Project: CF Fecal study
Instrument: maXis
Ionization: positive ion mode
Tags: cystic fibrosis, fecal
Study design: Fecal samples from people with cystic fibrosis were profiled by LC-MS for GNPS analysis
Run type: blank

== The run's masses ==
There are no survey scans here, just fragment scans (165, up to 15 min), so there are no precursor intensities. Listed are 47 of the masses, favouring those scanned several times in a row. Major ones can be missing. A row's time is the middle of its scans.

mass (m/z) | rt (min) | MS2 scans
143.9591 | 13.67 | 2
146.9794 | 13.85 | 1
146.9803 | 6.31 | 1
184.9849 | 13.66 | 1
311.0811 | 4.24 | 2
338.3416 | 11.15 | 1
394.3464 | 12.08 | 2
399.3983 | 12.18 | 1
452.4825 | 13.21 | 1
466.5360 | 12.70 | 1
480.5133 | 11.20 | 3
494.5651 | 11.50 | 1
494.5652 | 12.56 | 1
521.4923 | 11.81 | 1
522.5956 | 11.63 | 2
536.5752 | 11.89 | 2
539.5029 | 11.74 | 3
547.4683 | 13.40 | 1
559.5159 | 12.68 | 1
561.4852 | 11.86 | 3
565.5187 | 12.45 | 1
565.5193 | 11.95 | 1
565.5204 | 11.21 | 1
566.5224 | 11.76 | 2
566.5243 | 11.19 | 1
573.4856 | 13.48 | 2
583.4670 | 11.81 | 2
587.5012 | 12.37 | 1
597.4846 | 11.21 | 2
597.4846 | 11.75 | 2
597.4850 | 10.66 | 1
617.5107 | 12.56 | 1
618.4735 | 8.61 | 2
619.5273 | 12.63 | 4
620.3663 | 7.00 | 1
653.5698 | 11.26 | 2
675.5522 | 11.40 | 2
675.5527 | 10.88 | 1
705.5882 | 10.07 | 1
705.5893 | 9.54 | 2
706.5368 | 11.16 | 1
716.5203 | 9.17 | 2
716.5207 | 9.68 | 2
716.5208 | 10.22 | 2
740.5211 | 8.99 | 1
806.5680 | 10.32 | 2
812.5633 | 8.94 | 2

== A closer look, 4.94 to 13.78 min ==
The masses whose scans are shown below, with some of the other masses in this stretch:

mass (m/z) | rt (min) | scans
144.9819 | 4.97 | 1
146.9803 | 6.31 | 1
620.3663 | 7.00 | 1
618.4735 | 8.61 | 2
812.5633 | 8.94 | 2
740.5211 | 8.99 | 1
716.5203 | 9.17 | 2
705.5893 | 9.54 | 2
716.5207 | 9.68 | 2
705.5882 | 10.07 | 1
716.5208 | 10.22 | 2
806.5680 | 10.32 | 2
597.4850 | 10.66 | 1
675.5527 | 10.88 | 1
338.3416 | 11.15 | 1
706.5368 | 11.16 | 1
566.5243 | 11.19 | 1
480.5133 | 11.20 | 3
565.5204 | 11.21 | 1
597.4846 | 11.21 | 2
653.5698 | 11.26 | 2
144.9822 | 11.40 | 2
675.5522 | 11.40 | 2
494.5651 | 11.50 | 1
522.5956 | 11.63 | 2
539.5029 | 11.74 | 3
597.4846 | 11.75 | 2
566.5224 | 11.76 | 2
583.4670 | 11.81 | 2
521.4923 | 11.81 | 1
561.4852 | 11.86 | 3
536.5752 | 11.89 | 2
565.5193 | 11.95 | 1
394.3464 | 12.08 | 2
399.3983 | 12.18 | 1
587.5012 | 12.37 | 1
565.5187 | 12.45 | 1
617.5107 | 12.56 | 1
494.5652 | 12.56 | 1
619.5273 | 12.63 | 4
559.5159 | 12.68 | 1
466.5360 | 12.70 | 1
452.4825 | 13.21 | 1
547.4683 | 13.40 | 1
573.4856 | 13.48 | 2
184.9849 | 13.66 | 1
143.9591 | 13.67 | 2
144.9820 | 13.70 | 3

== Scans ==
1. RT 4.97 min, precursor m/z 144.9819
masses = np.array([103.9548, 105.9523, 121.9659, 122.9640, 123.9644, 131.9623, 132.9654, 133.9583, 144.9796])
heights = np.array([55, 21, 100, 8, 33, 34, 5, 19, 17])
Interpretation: Likely inorganic or metal-containing ion.

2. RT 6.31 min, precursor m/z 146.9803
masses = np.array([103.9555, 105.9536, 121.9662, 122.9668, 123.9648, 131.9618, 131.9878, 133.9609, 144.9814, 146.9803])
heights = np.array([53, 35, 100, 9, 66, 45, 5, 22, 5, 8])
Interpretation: Likely inorganic or metal-containing ion.

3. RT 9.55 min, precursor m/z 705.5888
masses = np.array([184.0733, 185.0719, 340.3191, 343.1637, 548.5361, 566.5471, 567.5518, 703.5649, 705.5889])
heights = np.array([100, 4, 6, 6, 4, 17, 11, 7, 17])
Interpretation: Level 3: SM 34:0;O2 | C39H81N2O6P | [M+H]+.
Peak formulas, by exact mass:
- 184.0733 = C5H15NO4P+
- 340.3191 = C21H42NO2+
- 548.5361 = C36H70NO2+
- 566.5471 = C36H72NO3+
- 705.5889 = C39H82N2O6P+ precursor

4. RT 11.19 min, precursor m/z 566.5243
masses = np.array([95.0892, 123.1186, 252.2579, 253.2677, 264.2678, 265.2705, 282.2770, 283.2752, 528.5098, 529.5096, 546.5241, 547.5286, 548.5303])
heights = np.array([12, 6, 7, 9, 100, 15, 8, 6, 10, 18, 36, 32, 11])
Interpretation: Ion formula probably C36H69O4+. The selected precursor is its M+1 isotope peak.

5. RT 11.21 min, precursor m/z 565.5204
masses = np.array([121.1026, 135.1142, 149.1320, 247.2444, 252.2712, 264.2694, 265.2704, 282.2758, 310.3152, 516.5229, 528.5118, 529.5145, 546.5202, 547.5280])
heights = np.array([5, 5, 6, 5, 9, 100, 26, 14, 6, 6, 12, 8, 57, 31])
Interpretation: Ion formula probably C36H69O4+. Some main peaks are unassigned, so the spectrum may be mixed.

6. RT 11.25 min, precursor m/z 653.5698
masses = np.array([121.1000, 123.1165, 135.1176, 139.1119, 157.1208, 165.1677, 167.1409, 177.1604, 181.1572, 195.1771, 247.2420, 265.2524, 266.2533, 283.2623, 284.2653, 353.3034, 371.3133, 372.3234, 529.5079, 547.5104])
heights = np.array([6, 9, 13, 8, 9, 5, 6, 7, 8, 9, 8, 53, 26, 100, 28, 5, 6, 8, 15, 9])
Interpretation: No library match. No formula scored well.

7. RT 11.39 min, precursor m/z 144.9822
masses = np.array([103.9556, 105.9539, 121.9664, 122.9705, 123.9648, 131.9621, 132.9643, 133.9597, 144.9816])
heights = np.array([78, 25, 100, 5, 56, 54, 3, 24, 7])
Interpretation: Likely inorganic or metal-containing ion.

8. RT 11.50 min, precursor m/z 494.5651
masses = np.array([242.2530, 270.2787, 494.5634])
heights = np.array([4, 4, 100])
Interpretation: Ion formula probably C34H72N+. This scan alone may not settle the call.

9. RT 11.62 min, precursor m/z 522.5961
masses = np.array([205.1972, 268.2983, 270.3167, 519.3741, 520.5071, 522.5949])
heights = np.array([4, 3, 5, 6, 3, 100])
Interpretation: Ion formula probably C36H76N+.

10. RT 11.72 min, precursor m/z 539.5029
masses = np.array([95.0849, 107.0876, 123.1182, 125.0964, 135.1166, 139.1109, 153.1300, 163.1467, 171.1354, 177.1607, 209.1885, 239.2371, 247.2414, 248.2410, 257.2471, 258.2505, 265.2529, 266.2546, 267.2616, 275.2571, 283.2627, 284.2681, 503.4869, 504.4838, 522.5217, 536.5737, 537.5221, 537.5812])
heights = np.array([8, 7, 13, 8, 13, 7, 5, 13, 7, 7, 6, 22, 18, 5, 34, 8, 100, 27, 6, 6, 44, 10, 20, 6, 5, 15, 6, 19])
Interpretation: The ion is C34H67O4+.
Peak formulas, by exact mass:
- 95.0849 = C7H11+
- 125.0964 = C8H13O+
- 135.1166 = C10H15+
- 139.1109 = C9H15O+
- 209.1885 = C14H25O+
- 239.2371 = C16H31O+
- 247.2414 = C18H31+
- 257.2471 = C16H33O2+
- 265.2529 = C18H33O+
- 275.2571 = C16H35O3+
- 283.2627 = C18H35O2+

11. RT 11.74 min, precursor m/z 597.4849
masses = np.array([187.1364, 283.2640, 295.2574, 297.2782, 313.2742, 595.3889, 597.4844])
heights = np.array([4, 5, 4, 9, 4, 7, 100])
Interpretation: Tentatively CCCCCC=CCC=CCCCCCCCC(=O)OC(CC=CCCCCCCCC(=O)OC)CCCCCC or a related isomer (C37H66O4, [M+Na]+). Likely class: Fatty Acyls. This ion alone may not settle the call.
Peak formulas, by exact mass:
- 283.2640 = C18H35O2+
- 297.2782 = C19H37O2+
- 313.2742 = C19H37O3+
- 597.4844 = C37H66NaO4+ precursor

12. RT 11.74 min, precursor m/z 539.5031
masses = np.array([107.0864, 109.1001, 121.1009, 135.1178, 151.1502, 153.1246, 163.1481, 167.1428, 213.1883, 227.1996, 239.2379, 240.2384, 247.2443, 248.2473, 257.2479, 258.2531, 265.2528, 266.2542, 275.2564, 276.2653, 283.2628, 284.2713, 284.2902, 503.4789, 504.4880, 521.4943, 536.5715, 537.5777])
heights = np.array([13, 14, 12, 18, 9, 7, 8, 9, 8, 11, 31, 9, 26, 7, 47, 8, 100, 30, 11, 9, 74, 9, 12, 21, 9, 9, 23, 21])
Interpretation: The ion is C34H67O4+. Likely class: Fatty Acyls.
Peak formulas, by exact mass:
- 107.0864 = C8H11+
- 109.1001 = C8H13+
- 121.1009 = C9H13+
- 163.1481 = C12H19+
- 167.1428 = C11H19O+
- 227.1996 = C14H27O2+
- 239.2379 = C16H31O+
- 257.2479 = C16H33O2+
- 265.2528 = C18H33O+
- 275.2564 = C16H35O3+
- 283.2628 = C18H35O2+
- 503.4789 = C34H63O2+
- 521.4943 = C34H65O3+

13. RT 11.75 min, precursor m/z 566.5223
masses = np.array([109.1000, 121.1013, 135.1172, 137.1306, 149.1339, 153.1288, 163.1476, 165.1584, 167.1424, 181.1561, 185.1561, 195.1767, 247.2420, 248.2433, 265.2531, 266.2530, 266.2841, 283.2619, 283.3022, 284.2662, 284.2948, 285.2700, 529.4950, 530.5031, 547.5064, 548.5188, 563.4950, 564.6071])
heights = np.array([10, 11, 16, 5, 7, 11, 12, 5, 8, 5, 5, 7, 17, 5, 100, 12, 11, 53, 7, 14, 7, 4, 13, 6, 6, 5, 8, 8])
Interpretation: Ion formula probably C36H69O4+. The selected precursor is its M+1 isotope peak.

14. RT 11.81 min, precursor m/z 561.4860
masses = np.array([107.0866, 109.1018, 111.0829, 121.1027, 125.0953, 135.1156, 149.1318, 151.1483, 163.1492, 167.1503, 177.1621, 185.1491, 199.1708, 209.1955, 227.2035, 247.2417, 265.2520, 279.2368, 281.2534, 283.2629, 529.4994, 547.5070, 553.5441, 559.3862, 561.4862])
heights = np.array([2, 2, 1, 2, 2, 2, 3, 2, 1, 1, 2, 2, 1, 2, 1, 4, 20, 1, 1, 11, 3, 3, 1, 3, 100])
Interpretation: C34H66NaO4+; most likely C34H66O4 as [M+Na]+. No structure assigned. Likely class: Fatty Acyls. This ion alone may not settle the call.
Peak formulas, by exact mass:
- 109.1018 = C8H13+
- 125.0953 = C8H13O+
- 149.1318 = C11H17+
- 151.1483 = C11H19+
- 247.2417 = C18H31+
- 265.2520 = C18H33O+
- 283.2629 = C18H35O2+
- 561.4862 = C34H66NaO4+ precursor

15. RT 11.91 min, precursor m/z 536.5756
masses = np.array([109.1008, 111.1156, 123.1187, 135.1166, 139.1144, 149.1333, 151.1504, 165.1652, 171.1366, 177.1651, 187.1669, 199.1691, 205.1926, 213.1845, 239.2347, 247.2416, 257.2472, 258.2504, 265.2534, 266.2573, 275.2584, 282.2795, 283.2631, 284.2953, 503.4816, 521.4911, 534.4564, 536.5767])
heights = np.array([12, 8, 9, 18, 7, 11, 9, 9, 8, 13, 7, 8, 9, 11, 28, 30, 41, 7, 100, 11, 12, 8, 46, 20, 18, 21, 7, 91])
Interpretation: Ion formula probably C36H74NO+. This scan alone may not settle the call.

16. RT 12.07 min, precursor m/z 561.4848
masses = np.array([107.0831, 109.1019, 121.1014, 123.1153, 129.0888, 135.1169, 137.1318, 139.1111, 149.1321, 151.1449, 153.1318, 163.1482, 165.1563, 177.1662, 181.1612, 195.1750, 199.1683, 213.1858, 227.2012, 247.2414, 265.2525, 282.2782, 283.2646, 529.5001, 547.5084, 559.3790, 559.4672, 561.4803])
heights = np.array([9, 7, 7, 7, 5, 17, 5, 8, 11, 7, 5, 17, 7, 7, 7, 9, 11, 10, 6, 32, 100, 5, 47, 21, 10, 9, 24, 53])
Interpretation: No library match. Formula candidates: C36H65O4+ 0.24.

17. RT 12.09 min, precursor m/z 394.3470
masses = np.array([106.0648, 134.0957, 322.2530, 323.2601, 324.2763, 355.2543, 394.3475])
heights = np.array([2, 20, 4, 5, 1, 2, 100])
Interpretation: [M+H]+ of C28H43N; best candidate, uncertain: DODPA, CC(C)(C)CC(C)(C)c1ccc(Nc2ccc(C(C)(C)CC(C)(C)C)cc2)cc1. Likely class: Benzene and substituted derivatives.
Candidates for C28H43N [M+H]+, with the chance of each:
- DODPA, CC(C)(C)CC(C)(C)c1ccc(Nc2ccc(C(C)(C)CC(C)(C)C)cc2)cc1, p=0.69
- CCCCCC(C)(C)c1ccc(Nc2ccc(C(C)(C)CCCCC)cc2)cc1, p=0.12
- CCC(C)(C)C(C)(C)c1ccc(Nc2ccc(C(C)(C)C(C)(C)CC)cc2)cc1, p=0.04
- something else, p=0.15
Peak formulas, by exact mass:
- 106.0648 = C7H8N+
- 134.0957 = C9H12N+
- 322.2530 = C23H32N+
- 323.2601 = C23H33N+•
- 394.3475 = C28H44N+ precursor

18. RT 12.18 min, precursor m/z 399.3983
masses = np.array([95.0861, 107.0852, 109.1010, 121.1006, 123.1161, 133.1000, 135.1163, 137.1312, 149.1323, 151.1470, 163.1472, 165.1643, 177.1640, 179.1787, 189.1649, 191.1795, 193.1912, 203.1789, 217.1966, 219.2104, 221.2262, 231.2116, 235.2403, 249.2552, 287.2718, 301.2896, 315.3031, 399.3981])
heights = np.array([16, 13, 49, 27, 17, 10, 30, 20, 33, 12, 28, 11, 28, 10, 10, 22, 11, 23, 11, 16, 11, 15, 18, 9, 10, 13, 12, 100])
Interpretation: Ion formula probably C29H51+.
Peak formulas, by exact mass:
- 95.0861 = C7H11+
- 107.0852 = C8H11+
- 109.1010 = C8H13+
- 121.1006 = C9H13+
- 123.1161 = C9H15+
- 133.1000 = C10H13+
- 135.1163 = C10H15+
- 149.1323 = C11H17+
- 151.1470 = C11H19+
- 163.1472 = C12H19+
- 165.1643 = C12H21+
- 177.1640 = C13H21+
- 179.1787 = C13H23+
- 191.1795 = C14H23+
- 203.1789 = C15H23+
- 219.2104 = C16H27+
- 221.2262 = C16H29+
- 231.2116 = C17H27+
- 235.2403 = C17H31+
- 287.2718 = C21H35+
- 301.2896 = C22H37+
- 315.3031 = C23H39+
- 399.3981 = C29H51+ precursor

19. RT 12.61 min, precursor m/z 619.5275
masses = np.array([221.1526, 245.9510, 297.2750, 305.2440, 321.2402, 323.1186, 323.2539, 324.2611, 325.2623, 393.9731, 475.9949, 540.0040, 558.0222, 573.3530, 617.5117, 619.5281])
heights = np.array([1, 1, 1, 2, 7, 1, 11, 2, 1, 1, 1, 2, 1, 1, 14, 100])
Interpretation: Ion formula probably C37H72NaO5+.
Peak formulas, by exact mass:
- 221.1526 = C14H21O2+
- 305.2440 = C18H34NaO2+
- 323.2539 = C18H36NaO3+
- 619.5281 = C37H72NaO5+ precursor

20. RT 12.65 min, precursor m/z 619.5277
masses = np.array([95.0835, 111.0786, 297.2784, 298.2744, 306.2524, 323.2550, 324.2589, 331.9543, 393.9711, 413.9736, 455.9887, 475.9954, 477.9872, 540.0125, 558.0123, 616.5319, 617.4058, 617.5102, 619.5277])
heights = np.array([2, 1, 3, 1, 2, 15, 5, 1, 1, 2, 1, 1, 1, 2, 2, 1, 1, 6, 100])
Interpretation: Ion formula probably C39H71O5+. This scan alone may not settle the call.

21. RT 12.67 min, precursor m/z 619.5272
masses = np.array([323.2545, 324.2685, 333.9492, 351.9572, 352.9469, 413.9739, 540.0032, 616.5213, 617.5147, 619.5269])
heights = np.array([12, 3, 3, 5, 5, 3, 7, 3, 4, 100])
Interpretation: Likely inorganic or metal-containing ion.

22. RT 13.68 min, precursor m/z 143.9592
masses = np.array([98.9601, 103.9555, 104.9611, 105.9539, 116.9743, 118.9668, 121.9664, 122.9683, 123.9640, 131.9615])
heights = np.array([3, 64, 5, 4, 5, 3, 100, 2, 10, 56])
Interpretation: Likely inorganic or metal-containing ion.

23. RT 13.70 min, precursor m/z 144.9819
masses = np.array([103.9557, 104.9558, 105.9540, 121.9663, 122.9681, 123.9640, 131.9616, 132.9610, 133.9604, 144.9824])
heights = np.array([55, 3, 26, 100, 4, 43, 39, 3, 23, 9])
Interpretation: Likely inorganic or metal-containing ion.

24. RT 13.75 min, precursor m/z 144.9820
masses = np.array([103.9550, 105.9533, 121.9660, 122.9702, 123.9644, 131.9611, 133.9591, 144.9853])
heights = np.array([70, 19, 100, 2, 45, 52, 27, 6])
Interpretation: Likely inorganic or metal-containing ion.

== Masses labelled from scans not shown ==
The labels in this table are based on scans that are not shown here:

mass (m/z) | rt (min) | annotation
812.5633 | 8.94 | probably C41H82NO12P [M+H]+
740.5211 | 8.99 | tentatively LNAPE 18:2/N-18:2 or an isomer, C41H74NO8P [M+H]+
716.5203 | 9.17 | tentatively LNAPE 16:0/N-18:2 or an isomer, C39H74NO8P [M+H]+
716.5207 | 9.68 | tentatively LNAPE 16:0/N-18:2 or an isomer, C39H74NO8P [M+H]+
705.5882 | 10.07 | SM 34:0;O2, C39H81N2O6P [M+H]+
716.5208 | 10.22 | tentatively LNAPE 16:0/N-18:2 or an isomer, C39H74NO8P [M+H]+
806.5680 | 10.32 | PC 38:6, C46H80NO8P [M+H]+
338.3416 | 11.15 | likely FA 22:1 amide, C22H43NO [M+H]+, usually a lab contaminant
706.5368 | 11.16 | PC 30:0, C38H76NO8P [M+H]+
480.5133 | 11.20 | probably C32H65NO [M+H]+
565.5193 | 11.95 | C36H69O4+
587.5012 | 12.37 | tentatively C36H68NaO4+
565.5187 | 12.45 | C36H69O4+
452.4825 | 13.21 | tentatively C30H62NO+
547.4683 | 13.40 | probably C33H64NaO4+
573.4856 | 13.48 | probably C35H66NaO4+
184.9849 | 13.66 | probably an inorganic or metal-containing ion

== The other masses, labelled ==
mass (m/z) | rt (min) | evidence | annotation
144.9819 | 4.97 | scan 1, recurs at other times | probably an inorganic or metal-containing ion (perhaps background, or a peak's tail)
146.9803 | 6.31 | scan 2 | probably an inorganic or metal-containing ion
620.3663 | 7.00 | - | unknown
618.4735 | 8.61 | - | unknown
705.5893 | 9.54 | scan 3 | SM 34:0;O2, C39H81N2O6P [M+H]+
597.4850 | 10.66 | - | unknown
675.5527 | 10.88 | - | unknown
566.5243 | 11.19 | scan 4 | perhaps an isotope peak of C36H69O4+
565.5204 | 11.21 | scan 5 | tentatively C36H69O4+ (the spectrum may be mixed)
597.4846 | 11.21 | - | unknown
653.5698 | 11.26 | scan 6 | unknown
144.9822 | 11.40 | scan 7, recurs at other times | probably an inorganic or metal-containing ion (perhaps background, or a peak's tail)
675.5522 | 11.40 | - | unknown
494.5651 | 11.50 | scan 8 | tentatively C34H72N+
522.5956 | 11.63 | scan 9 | tentatively C36H76N+
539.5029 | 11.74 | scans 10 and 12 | C34H67O4+
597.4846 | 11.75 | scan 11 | tentatively CCCCCC=CCC=CCCCCCCCC(=O)OC(CC=CCCCCCCCC(=O)OC)CCCCCC or an isomer, C37H66O4 [M+Na]+
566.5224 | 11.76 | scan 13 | perhaps an isotope peak of C36H69O4+
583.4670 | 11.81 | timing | probably [M+2Na-H]+ of the molecule that gives 561.4852 (C34H66O4)
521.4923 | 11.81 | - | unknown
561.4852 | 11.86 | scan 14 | probably C34H66O4 [M+Na]+
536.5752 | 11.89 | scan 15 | tentatively C36H74NO+
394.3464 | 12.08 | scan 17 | tentatively DODPA, C28H43N [M+H]+, usually a lab contaminant
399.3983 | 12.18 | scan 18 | tentatively C29H51+
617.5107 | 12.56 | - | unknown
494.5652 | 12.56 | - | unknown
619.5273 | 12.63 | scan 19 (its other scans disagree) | tentatively C37H72NaO5+
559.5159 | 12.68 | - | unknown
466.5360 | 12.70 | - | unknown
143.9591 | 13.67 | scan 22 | probably an inorganic or metal-containing ion
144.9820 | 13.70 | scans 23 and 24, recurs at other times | probably an inorganic or metal-containing ion (perhaps background, or a peak's tail)

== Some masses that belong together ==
- At 11.86 min, 2 masses probably come from one molecule, C34H66O4: 561.4852 [M+Na]+ and 583.4670 [M+2Na-H]+.